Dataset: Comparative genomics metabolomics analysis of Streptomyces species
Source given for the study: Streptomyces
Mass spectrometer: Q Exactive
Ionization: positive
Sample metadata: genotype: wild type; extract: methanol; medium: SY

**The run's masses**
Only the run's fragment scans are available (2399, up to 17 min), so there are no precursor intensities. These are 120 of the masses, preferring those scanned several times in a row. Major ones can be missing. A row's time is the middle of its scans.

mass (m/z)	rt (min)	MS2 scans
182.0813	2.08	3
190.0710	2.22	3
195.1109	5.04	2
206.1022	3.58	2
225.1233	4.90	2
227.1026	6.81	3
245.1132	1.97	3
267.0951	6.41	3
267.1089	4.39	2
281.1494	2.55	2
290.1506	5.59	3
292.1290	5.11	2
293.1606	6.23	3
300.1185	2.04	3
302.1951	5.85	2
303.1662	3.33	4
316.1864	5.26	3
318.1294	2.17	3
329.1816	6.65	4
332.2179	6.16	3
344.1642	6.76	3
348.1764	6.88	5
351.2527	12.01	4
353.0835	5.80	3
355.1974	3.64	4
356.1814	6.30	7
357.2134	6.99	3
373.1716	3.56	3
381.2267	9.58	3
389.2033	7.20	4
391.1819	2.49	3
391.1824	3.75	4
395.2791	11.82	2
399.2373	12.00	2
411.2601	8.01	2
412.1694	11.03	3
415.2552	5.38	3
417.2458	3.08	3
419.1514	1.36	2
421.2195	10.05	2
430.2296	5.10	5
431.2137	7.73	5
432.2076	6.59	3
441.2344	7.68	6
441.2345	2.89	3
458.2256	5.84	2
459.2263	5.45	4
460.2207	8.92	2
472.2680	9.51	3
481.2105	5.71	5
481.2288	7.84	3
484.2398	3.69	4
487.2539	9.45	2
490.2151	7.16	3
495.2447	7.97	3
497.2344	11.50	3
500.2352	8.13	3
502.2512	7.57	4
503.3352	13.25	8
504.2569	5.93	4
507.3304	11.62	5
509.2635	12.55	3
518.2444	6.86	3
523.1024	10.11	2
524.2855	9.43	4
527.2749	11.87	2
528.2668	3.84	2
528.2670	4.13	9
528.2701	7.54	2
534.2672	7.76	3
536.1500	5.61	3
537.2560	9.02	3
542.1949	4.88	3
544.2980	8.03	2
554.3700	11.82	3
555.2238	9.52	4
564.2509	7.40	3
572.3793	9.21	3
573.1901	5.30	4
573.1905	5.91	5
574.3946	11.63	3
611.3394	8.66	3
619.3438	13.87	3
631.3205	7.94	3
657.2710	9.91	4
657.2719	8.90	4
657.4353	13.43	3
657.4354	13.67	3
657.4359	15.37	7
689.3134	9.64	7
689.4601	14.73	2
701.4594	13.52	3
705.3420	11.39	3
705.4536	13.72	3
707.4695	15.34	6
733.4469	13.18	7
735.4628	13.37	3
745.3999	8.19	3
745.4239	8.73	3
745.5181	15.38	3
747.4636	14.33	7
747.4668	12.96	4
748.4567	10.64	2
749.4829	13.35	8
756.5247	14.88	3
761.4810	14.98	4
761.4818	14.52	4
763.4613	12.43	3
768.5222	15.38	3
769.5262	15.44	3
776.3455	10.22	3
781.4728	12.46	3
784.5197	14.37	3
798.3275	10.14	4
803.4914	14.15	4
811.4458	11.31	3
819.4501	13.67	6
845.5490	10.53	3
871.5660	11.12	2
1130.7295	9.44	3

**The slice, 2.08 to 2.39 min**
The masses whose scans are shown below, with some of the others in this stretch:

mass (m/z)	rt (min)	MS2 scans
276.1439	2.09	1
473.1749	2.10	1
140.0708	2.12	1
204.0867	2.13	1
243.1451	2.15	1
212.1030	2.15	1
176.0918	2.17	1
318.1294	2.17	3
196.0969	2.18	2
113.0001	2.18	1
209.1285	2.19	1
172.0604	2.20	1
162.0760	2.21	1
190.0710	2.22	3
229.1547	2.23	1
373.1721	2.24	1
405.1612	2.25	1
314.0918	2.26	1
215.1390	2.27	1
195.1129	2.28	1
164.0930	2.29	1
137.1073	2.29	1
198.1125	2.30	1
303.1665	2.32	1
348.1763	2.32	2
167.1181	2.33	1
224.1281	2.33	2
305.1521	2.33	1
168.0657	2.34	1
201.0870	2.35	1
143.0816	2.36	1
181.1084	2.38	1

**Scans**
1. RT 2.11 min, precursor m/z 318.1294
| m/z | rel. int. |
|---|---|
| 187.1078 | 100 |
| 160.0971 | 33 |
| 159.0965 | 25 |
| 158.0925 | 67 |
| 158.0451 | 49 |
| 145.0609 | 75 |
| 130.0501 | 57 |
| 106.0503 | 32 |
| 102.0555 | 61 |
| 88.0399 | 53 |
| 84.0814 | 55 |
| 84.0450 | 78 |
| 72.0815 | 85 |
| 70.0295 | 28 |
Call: C12H20N3O7+; most likely C12H19N3O7 as [M+H]+. No structure assigned. Estimated probability 0.83.
Peak assignments:
  70.0295 C3H4NO+
  72.0815 C4H10N+
  84.0450 C4H6NO+
  84.0814 C5H10N+
  88.0399 C3H6NO2+
  102.0555 C4H8NO2+
  106.0503 C3H8NO3+
  130.0501 C5H8NO3+ (C7H12N2O4 lost)
  145.0609 C5H9N2O3+ (C7H11NO4 lost)
  158.0451 C6H8NO4+ (C6H12N2O3 lost)
  158.0925 C6H12N3O2+ (C6H8O5 lost)
  160.0971 C7H14NO3+ (C5H6N2O4 lost)
  187.1078 C8H15N2O3+ (C4H5NO4 lost)

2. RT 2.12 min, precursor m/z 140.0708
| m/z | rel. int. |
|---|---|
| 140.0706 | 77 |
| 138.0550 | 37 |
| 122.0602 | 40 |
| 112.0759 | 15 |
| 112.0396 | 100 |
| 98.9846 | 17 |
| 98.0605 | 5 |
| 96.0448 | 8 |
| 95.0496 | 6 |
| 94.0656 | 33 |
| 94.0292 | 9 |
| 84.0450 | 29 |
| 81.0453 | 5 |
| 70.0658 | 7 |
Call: C7H10NO2+; most likely C7H9NO2 as [M+H]+. No structure assigned. Estimated probability 0.75.
Peak assignments:
  70.0658 C4H8N+ (C3H2O2 lost)
  84.0450 C4H6NO+ (C3H4O lost)
  94.0292 C5H4NO+ (C2H6O lost)
  94.0656 C6H8N+ (CH2O2 lost)
  95.0496 C6H7O+ (CH3NO lost)
  96.0448 C5H6NO+ (C2H4O lost)
  98.0605 C5H8NO+ (C2H2O lost)
  112.0396 C5H6NO2+ (C2H4 lost)
  112.0759 C6H10NO+ (CO lost)
  122.0602 C7H8NO+ (H2O lost)
  140.0706 C7H10NO2+ precursor

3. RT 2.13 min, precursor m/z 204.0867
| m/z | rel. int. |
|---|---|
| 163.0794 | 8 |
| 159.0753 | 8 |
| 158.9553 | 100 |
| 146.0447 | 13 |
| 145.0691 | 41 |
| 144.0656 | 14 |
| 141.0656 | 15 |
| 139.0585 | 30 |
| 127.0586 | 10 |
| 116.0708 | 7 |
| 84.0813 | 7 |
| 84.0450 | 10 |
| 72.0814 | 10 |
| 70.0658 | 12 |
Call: C8H14NO5+; most likely C8H13NO5 as [M+H]+. No structure assigned. Much of the strong signal is not assigned to this ion.

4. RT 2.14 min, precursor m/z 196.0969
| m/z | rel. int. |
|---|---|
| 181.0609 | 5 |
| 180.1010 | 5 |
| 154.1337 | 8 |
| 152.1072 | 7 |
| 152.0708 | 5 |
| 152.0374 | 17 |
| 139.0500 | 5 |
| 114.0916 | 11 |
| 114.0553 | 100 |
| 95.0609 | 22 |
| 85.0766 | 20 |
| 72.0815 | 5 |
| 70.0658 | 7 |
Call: C10H14NO3+; most likely C10H13NO3 as [M+H]+. No structure assigned. Estimated probability 0.81.
Peak assignments:
  70.0658 C4H8N+ (C6H6O3 lost)
  72.0815 C4H10N+ (C6H4O3 lost)
  114.0553 C5H8NO2+ (C5H6O lost)
  114.0916 C6H12NO+ (C4H2O2 lost)
  152.0708 C8H10NO2+ (C2H4O lost)
  152.1072 C9H14NO+ (CO2 lost)

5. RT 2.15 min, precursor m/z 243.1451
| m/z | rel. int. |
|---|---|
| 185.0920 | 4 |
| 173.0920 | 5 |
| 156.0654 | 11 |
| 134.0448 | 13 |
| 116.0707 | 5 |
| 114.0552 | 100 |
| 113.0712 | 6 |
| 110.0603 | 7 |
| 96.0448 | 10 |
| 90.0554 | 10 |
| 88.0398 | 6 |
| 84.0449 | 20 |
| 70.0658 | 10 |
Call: Tentative composition C10H19N4O3+. This scan alone may not settle the call. Estimated probability 0.77.
Peak assignments:
  70.0658 C4H8N+ (C6H11N3O3 lost)
  84.0449 C4H6NO+ (C6H13N3O2 lost)
  88.0398 C3H6NO2+ (C7H13N3O lost)
  90.0554 C3H8NO2+ (C7H11N3O lost)
  96.0448 C5H6NO+ (C5H13N3O2 lost)
  110.0603 C6H8NO+ (C4H11N3O2 lost)
  113.0712 C5H9N2O+ (C5H10N2O2 lost)
  114.0552 C5H8NO2+ (C5H11N3O lost)
  116.0707 C5H10NO2+ (C5H9N3O lost)
  156.0654 C7H10NO3+ (C3H9N3 lost)
  173.0920 C7H13N2O3+ (C3H6N2 lost)
  185.0920 C8H13N2O3+ (C2H6N2 lost)

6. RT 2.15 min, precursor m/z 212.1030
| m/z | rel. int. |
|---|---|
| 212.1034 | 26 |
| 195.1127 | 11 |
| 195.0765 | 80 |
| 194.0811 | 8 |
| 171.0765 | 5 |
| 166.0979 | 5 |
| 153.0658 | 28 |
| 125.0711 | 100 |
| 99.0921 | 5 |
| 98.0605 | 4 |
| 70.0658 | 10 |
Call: C9H14N3O3+; most likely C9H13N3O3 as [M+H]+. No structure assigned. Estimated probability 0.94. Class: Carboxylic acids and derivatives.
Peak assignments:
  70.0658 C4H8N+ (C5H6N2O3 lost)
  98.0605 C5H8NO+ (C4H6N2O2 lost)
  99.0921 C5H11N2+ (C4H3NO3 lost)
  125.0711 C6H9N2O+ (C3H5NO2 lost)
  153.0658 C7H9N2O2+ (C2H5NO lost)
  166.0979 C8H12N3O+ (CH2O2 lost)
  171.0765 C7H11N2O3+ (C2H3N lost)
  195.0765 C9H11N2O3+ (NH3 lost)
  212.1034 C9H14N3O3+ precursor
Structure candidates for C9H13N3O3 [M+H]+, most likely first:
  NC(=O)CC1NC(=O)C2CCCN2C1=O (in silico) 12%
  other 88%

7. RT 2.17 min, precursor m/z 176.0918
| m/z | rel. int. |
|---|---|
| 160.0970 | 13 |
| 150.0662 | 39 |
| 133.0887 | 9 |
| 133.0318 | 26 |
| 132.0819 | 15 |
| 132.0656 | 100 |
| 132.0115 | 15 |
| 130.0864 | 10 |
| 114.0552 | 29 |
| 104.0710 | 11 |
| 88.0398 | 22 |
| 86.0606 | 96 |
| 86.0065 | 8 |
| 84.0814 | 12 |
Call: C7H14NO4+; most likely C7H13NO4 as [M+H]+. No structure assigned. Estimated probability 0.88.
Peak assignments:
  84.0814 C5H10N+ (C2H4O4 lost)
  86.0606 C4H8NO+ (C3H6O3 lost)
  88.0398 C3H6NO2+ (C4H8O2 lost)
  104.0710 C4H10NO2+ (C3H4O2 lost)
  114.0552 C5H8NO2+ (C2H6O2 lost)
  130.0864 C6H12NO2+ (CH2O2 lost)
  132.0656 C5H10NO3+ (C2H4O lost)

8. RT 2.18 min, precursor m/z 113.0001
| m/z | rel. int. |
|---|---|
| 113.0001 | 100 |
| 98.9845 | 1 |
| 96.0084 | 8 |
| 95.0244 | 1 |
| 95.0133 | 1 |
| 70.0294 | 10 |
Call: Formula: undetermined. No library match.

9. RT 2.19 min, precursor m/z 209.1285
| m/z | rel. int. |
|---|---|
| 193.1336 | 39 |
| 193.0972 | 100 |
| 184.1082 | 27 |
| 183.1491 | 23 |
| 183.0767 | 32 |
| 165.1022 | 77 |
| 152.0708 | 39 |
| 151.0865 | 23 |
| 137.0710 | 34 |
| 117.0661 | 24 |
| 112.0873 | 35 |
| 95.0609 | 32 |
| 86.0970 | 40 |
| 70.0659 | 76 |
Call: Tentative composition C11H17N2O2+. Estimated probability 0.58.
Peak assignments:
  70.0659 C4H8N+ (C7H9NO2 lost)
  86.0970 C5H12N+ (C6H5NO2 lost)
  95.0609 C5H7N2+ (C6H10O2 lost)
  117.0661 C4H9N2O2+ (C7H8 lost)
  137.0710 C7H9N2O+ (C4H8O lost)
  151.0865 C8H11N2O+ (C3H6O lost)
  152.0708 C8H10NO2+ (C3H7N lost)
  165.1022 C9H13N2O+ (C2H4O lost)
  193.0972 C10H13N2O2+ (CH4 lost)

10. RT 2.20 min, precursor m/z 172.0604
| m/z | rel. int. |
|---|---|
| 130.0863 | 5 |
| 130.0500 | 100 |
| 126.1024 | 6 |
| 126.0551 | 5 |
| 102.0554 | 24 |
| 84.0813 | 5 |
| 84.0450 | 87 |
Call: Tentatively N-acetyl-dl-glutamic acid, CC(=O)NC(CCC(=O)O)C(=O)O (C7H11NO5, [M+H-H2O]+). Estimated probability 0.57. Class: Carboxylic acids and derivatives.
Peak assignments:
  84.0450 C4H6NO+ (C3H4O3 lost)
  84.0813 C5H10N+ (C2O4 lost)
  102.0554 C4H8NO2+ (C3H2O2 lost)
  126.0551 C6H8NO2+ (CH2O2 lost)
  130.0500 C5H8NO3+ (C2H2O lost)
Structure candidates for C7H11NO5 [M+H-H2O]+, most likely first:
  N-acetyl-dl-glutamic acid, CC(=O)NC(CCC(=O)O)C(=O)O 57%
  other 43%

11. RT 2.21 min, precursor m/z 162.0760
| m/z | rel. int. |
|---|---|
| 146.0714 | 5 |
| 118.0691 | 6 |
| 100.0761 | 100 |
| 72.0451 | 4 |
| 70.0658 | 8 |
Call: C6H12NO4+; most likely C6H11NO4 as [M+H]+. No structure assigned. Estimated probability 0.92.
Peak assignments:
  70.0658 C4H8N+ (C2H4O4 lost)
  72.0451 C3H6NO+ (C3H6O3 lost)
  100.0761 C5H10NO+ (CH2O3 lost)

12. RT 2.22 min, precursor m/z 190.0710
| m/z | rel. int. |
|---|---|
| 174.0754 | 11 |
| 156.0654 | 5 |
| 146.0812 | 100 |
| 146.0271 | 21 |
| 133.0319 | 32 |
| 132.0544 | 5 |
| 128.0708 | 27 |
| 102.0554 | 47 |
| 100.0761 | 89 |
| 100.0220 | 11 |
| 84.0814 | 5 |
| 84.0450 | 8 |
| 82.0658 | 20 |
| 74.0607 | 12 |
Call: Comes out with scan 10, and together they fit one molecule, C7H11NO5, as [M+H-H2O]+ there and [M+H]+ here. That would make the ion C7H12NO5+.
Peak assignments:
  74.0607 C3H8NO+ (C4H4O4 lost)
  82.0658 C5H8N+ (C2H4O5 lost)
  84.0450 C4H6NO+ (C3H6O4 lost)
  84.0814 C5H10N+ (C2H2O5 lost)
  100.0761 C5H10NO+ (C2H2O4 lost)
  102.0554 C4H8NO2+ (C3H4O3 lost)
  128.0708 C6H10NO2+ (CH2O3 lost)
  146.0812 C6H12NO3+ (CO2 lost)

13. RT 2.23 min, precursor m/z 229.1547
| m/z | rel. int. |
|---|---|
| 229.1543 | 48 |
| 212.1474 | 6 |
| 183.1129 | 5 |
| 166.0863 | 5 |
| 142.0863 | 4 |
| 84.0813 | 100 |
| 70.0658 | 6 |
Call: C11H21N2O3+; most likely C11H20N2O3 as [M+H]+. No structure assigned. Estimated probability 0.79. Class: Carboxylic acids and derivatives.
Peak assignments:
  70.0658 C4H8N+ (C7H13NO3 lost)
  84.0813 C5H10N+ (C6H11NO3 lost)
  142.0863 C7H12NO2+ (C4H9NO lost)
  166.0863 C9H12NO2+
  183.1129 C9H15N2O2+ (C2H6O lost)
  229.1543 C11H21N2O3+ precursor

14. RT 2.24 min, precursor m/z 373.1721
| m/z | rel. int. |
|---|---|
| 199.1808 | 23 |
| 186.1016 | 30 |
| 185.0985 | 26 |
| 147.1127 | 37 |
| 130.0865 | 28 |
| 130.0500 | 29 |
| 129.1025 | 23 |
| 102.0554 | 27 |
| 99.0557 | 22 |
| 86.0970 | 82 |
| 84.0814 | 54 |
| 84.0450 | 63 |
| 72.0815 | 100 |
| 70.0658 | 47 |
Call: Tentative composition C15H25N4O7+. This scan alone may not settle the call. Estimated probability 0.80.
Peak assignments:
  70.0658 C4H8N+
  72.0815 C4H10N+
  84.0450 C4H6NO+
  84.0814 C5H10N+
  86.0970 C5H12N+
  99.0557 C4H7N2O+
  102.0554 C4H8NO2+
  129.1025 C6H13N2O+
  130.0500 C5H8NO3+
  130.0865 C6H12NO2+
  147.1127 C6H15N2O2+
  199.1808 C11H23N2O+ (C4H2N2O6 lost)
Structure candidates for C15H24N4O7 [M+H]+, most likely first:
  Glu-Gln-Pro, NC(=O)CCC(NC(=O)C(N)CCC(=O)O)C(=O)N1CCCC1C(=O)O 10%
  Gln-Glu-Pro, NC(=O)CCC(N)C(=O)NC(CCC(=O)O)C(=O)N1CCCC1C(=O)O 8%
  other 82%

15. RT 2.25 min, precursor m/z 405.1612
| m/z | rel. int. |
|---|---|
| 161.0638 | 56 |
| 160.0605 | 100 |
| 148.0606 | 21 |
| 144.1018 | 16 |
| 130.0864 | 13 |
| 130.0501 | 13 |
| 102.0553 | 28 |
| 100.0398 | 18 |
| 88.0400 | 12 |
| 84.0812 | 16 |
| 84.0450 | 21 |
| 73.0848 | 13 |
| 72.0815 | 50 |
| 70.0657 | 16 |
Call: Small ions: 160.0605 C6H10NO4+, 148.0606 C5H10NO4+, 144.1018 C7H14NO2+, 130.0864 C6H12NO2+, 130.0501 C5H8NO3+, 102.0553 C4H8NO2+, 100.0398 C4H6NO2+, 84.0812 C5H10N+, 84.0450 C4H6NO+, 70.0657 C4H8N+. Formula: undetermined. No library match.

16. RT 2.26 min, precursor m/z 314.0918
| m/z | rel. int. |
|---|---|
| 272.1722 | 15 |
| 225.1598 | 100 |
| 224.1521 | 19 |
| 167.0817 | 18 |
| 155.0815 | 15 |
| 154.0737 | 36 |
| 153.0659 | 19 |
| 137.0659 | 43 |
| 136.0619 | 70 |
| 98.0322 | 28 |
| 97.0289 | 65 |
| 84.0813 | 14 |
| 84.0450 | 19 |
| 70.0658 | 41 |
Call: The ion is C11H16N5O4S+. Estimated probability 0.95. Class: 5'-deoxyribonucleosides. This scan alone may not settle the call.
Peak assignments:
  70.0658 C4H8N+
  84.0450 C4H6NO+
  84.0813 C5H10N+
  97.0289 C5H5O2+
  136.0619 C5H6N5+ (C6H10O4S lost)
  153.0659 C7H9N2O2+ (C4H7N3O2S lost)
  154.0737 C7H10N2O2+•
  155.0815 C7H11N2O2+ (C4H5N3O2S lost)
  167.0817 C8H11N2O2+ (C3H5N3O2S lost)

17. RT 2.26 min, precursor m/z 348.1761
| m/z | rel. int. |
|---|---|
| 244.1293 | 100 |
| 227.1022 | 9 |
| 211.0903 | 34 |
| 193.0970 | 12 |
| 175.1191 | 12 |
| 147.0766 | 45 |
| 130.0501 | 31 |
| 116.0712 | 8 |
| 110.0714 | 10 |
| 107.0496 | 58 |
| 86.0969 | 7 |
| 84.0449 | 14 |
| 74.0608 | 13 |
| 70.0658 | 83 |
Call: C14H26N3O7+; most likely C14H25N3O7 as [M+H]+. No structure assigned. This scan alone may not settle the call. Estimated probability 0.92.
Peak assignments:
  70.0658 C4H8N+
  74.0608 C3H8NO+
  84.0449 C4H6NO+
  86.0969 C5H12N+
  107.0496 C7H7O+
  110.0714 C5H8N3+
  116.0712 C5H10NO2+
  130.0501 C5H8NO3+
  147.0766 C5H11N2O3+
  227.1022 C10H15N2O4+ (C4H11NO3 lost)
  244.1293 C10H18N3O4+ (C4H8O3 lost)

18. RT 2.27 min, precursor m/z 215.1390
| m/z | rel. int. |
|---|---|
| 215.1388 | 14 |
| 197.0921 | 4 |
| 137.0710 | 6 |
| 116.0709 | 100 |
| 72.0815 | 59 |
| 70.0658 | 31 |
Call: C10H19N2O3+; most likely C10H18N2O3 as [M+H]+. No structure assigned. Estimated probability 0.99. Class: Carboxylic acids and derivatives.
Peak assignments:
  70.0658 C4H8N+ (C6H11NO3 lost)
  72.0815 C4H10N+ (C6H9NO3 lost)
  116.0709 C5H10NO2+ (C5H9NO lost)
  137.0710 C7H9N2O+
  215.1388 C10H19N2O3+ precursor

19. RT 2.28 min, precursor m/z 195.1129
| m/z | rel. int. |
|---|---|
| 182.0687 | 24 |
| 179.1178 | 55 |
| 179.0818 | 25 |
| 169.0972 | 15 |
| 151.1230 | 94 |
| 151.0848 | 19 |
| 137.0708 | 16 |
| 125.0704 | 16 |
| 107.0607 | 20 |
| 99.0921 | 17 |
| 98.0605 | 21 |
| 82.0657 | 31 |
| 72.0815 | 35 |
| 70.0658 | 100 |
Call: C10H15N2O2+; most likely C10H14N2O2 as [M+H]+. No structure assigned. Estimated probability 0.84.
Peak assignments:
  70.0658 C4H8N+ (C6H7NO2 lost)
  72.0815 C4H10N+ (C6H5NO2 lost)
  82.0657 C5H8N+ (C5H7NO2 lost)
  98.0605 C5H8NO+ (C5H7NO lost)
  99.0921 C5H11N2+ (C5H4O2 lost)
  107.0607 C6H7N2+ (C4H8O2 lost)
  125.0704 C6H9N2O+ (C4H6O lost)
  137.0708 C7H9N2O+ (C3H6O lost)
  151.1230 C9H15N2+ (CO2 lost)
  169.0972 C8H13N2O2+ (C2H2 lost)
  179.0818 C9H11N2O2+ (CH4 lost)

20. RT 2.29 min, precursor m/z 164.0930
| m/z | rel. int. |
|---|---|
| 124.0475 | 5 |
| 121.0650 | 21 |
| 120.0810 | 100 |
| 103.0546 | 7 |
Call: The ion is C7H10N5+. This scan alone may not settle the call. Much of the strong signal is not assigned to this ion.

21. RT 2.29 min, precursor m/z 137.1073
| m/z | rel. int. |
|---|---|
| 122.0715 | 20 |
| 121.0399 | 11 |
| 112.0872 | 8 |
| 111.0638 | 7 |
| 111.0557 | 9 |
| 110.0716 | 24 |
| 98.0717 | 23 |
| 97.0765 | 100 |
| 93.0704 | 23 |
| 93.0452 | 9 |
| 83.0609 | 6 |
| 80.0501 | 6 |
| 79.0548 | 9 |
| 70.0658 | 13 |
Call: The ion is C8H13N2+. Estimated probability 0.93.
Peak assignments:
  70.0658 C4H8N+ (C4H5N lost)
  79.0548 C6H7+ (C2H6N2 lost)
  80.0501 C5H6N+ (C3H7N lost)
  83.0609 C4H7N2+ (C4H6 lost)
  93.0452 C5H5N2+ (C3H8 lost)
  93.0704 C7H9+ (CH4N2 lost)
  97.0765 C5H9N2+ (C3H4 lost)

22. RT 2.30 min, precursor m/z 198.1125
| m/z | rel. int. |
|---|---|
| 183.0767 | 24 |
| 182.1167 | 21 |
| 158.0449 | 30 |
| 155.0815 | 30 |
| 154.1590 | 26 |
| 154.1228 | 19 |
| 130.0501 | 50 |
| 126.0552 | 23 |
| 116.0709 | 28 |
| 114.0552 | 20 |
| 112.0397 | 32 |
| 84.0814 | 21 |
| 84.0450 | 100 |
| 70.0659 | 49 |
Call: C10H16NO3+; most likely C10H15NO3 as [M+H]+. No structure assigned. Estimated probability 0.82.
Peak assignments:
  70.0659 C4H8N+ (C6H8O3 lost)
  84.0450 C4H6NO+ (C6H10O2 lost)
  84.0814 C5H10N+ (C5H6O3 lost)
  112.0397 C5H6NO2+ (C5H10O lost)
  114.0552 C5H8NO2+ (C5H8O lost)
  116.0709 C5H10NO2+ (C5H6O lost)
  126.0552 C6H8NO2+ (C4H8O lost)
  130.0501 C5H8NO3+ (C5H8 lost)
  154.1228 C9H16NO+ (CO2 lost)

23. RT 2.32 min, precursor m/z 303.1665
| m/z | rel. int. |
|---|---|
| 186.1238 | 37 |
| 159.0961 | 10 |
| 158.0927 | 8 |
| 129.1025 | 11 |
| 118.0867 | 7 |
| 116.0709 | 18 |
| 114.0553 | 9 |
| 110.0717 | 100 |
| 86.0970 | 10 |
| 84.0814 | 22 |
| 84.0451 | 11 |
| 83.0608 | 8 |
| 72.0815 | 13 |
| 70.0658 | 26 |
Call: Tentative composition C12H23N4O5+. Estimated probability 0.75.
Peak assignments:
  70.0658 C4H8N+
  72.0815 C4H10N+
  83.0608 C4H7N2+
  84.0451 C4H6NO+
  84.0814 C5H10N+
  86.0970 C5H12N+
  110.0717 C5H8N3+ (C7H15NO5 lost)
  114.0553 C5H8NO2+ (C7H15N3O3 lost)
  116.0709 C5H10NO2+ (C7H13N3O3 lost)
  118.0867 C5H12NO2+ (C7H11N3O3 lost)
  129.1025 C6H13N2O+ (C6H10N2O4 lost)
  158.0927 C6H12N3O2+ (C6H11NO3 lost)
  186.1238 C8H16N3O2+ (C4H7NO3 lost)
Structure candidates for C12H22N4O5 [M+H]+, most likely first:
  Val-Ala-Asn, CC(NC(=O)C(N)C(C)C)C(=O)NC(CC(N)=O)C(=O)O 23%
  other 77%

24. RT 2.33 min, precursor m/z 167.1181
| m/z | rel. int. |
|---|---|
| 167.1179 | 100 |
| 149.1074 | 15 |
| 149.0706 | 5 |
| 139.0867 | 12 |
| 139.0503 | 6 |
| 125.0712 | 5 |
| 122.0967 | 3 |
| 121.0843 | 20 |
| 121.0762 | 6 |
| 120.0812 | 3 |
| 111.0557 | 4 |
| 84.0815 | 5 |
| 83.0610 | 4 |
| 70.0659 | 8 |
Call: Tentative composition C9H15N2O+. Estimated probability 0.87.
Peak assignments:
  70.0659 C4H8N+ (C5H7NO lost)
  83.0610 C4H7N2+ (C5H8O lost)
  84.0815 C5H10N+ (C4H5NO lost)
  111.0557 C5H7N2O+ (C4H8 lost)
  120.0812 C8H10N+ (CH5NO lost)
  121.0762 C7H9N2+ (C2H6O lost)
  122.0967 C8H12N+ (CH3NO lost)
  125.0712 C6H9N2O+ (C3H6 lost)
  139.0867 C7H11N2O+ (C2H4 lost)
  149.1074 C9H13N2+ (H2O lost)
  167.1179 C9H15N2O+ precursor
Structure candidates for C9H14N2O [M+H]+, most likely first:
  CCC(C)c1nccnc1OC 24%
  other 76%

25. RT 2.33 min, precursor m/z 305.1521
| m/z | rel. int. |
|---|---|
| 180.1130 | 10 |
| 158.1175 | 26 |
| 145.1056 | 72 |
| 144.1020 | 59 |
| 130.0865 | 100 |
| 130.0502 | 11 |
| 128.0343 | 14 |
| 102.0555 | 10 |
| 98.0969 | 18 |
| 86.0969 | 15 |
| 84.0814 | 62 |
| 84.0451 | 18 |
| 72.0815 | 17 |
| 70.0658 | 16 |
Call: Small ions: 158.1175 C8H16NO2+, 144.1020 C7H14NO2+, 130.0865 C6H12NO2+, 130.0502 C5H8NO3+, 128.0343 C5H6NO3+, 102.0555 C4H8NO2+, 98.0969 C6H12N+, 86.0969 C5H12N+, 84.0814 C5H10N+. Formula: undetermined. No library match.

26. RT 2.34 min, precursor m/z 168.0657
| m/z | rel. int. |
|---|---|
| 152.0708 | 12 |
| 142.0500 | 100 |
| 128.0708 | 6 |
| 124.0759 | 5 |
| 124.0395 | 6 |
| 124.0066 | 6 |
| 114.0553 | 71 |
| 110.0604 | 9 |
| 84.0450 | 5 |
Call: The ion is C8H10NO3+. Estimated probability 0.99.
Peak assignments:
  84.0450 C4H6NO+ (C4H4O2 lost)
  110.0604 C6H8NO+ (C2H2O2 lost)
  114.0553 C5H8NO2+ (C3H2O lost)
  124.0395 C6H6NO2+ (C2H4O lost)
  124.0759 C7H10NO+ (CO2 lost)
  142.0500 C6H8NO3+ (C2H2 lost)

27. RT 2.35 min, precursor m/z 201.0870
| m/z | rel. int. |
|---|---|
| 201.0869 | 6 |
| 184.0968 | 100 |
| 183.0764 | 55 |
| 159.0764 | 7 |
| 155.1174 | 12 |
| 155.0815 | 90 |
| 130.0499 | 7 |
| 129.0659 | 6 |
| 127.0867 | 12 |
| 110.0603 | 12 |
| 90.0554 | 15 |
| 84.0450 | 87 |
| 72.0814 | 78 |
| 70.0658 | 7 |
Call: C8H13N2O4+; most likely C8H12N2O4 as [M+H]+. No structure assigned. Estimated probability 0.72. Class: Carboxylic acids and derivatives.
Peak assignments:
  70.0658 C4H8N+ (C4H5NO4 lost)
  72.0814 C4H10N+ (C4H3NO4 lost)
  84.0450 C4H6NO+ (C4H7NO3 lost)
  90.0554 C3H8NO2+ (C5H5NO2 lost)
  110.0603 C6H8NO+ (C2H5NO3 lost)
  127.0867 C6H11N2O+ (C2H2O3 lost)
  129.0659 C5H9N2O2+ (C3H4O2 lost)
  130.0499 C5H8NO3+ (C3H5NO lost)
  155.0815 C7H11N2O2+ (CH2O2 lost)
  159.0764 C6H11N2O3+ (C2H2O lost)
  183.0764 C8H11N2O3+ (H2O lost)
  201.0869 C8H13N2O4+ precursor
Structure candidates, most likely first:
  2-[[(2S)-5-oxopyrrolidine-2-carbonyl]amino]propanoic acid, CC(NC(=O)C1CCC(=O)N1)C(=O)O as [M+H]+ 19%
  3-[(2S,5S)-5-methyl-3,6-dioxopiperazin-2-yl]propanoic acid, CC1NC(=O)C(CCC(=O)O)NC1=O as [M+H]+ 9%
  r-glutamyl alanine, CC(NC(=O)C(N)CCC(=O)O)C(=O)O as [M+H-H2O]+ 6%
  other 66%

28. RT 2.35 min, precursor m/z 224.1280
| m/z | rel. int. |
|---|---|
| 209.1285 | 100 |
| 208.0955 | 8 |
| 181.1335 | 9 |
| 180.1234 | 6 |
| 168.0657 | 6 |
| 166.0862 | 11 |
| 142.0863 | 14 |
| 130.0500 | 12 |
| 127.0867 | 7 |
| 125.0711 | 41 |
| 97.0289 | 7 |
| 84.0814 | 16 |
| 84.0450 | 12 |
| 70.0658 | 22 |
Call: Tentative composition C12H18NO3+. Much of the strong signal is not assigned to this ion.

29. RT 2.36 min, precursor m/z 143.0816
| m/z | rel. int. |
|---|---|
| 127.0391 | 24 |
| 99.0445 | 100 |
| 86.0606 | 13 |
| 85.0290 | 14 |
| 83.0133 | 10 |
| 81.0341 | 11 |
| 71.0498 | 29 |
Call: The ion is C6H11N2O2+. Estimated probability 0.97.
Peak assignments:
  71.0498 C4H7O+ (C2H4N2O lost)
  81.0341 C5H5O+ (CH6N2O lost)
  83.0133 C4H3O2+ (C2H8N2 lost)
  85.0290 C4H5O2+ (C2H6N2 lost)
  86.0606 C4H8NO+ (C2H3NO lost)
  99.0445 C5H7O2+ (CH4N2 lost)

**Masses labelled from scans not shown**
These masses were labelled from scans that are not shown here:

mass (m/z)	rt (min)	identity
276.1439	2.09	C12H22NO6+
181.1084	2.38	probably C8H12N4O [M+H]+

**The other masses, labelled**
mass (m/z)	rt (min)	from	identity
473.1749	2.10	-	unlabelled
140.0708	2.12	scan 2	probably C7H9NO2 [M+H]+
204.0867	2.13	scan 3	probably C8H13NO5 [M+H]+ (the spectrum may be mixed)
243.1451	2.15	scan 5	tentatively C10H19N4O3+
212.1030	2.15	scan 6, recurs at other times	probably C9H13N3O3 [M+H]+ (perhaps background, or a peak's tail)
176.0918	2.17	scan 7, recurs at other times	probably C7H13NO4 [M+H]+ (perhaps background, or a peak's tail)
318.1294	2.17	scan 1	probably C12H19N3O7 [M+H]+
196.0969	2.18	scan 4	probably C10H13NO3 [M+H]+
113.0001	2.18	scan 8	unlabelled
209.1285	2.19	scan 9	tentatively C11H17N2O2+
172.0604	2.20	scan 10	tentatively N-acetyl-dl-glutamic acid, C7H11NO5 [M+H-H2O]+
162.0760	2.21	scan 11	probably C6H11NO4 [M+H]+
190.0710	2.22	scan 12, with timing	probably [M+H]+ of the molecule that gives 172.0604 (tentatively N-acetyl-dl-glutamic acid)
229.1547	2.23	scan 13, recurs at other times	probably C11H20N2O3 [M+H]+ (perhaps background, or a peak's tail)
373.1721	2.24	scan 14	tentatively C15H25N4O7+
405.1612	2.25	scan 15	unlabelled
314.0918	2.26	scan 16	probably C11H16N5O4S+
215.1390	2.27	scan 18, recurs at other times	probably C10H18N2O3 [M+H]+ (perhaps background, or a peak's tail)
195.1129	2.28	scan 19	probably C10H14N2O2 [M+H]+
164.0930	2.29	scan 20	probably C7H10N5+ (the spectrum may be mixed)
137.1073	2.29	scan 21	C8H13N2+
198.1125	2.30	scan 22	probably C10H15NO3 [M+H]+
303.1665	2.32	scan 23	tentatively C12H23N4O5+
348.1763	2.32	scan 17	probably C14H25N3O7 [M+H]+
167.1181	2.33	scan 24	tentatively C9H15N2O+
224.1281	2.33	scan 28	tentatively C12H18NO3+ (the spectrum may be mixed)
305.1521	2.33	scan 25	unlabelled
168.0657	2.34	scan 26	C8H10NO3+
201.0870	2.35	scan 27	probably C8H12N2O4 [M+H]+
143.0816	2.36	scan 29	C6H11N2O2+

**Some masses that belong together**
- At 2.20 min, 2 masses probably come from one molecule, tentatively N-acetyl-dl-glutamic acid (C7H11NO5): 172.0604 [M+H-H2O]+ and 190.0710 [M+H]+.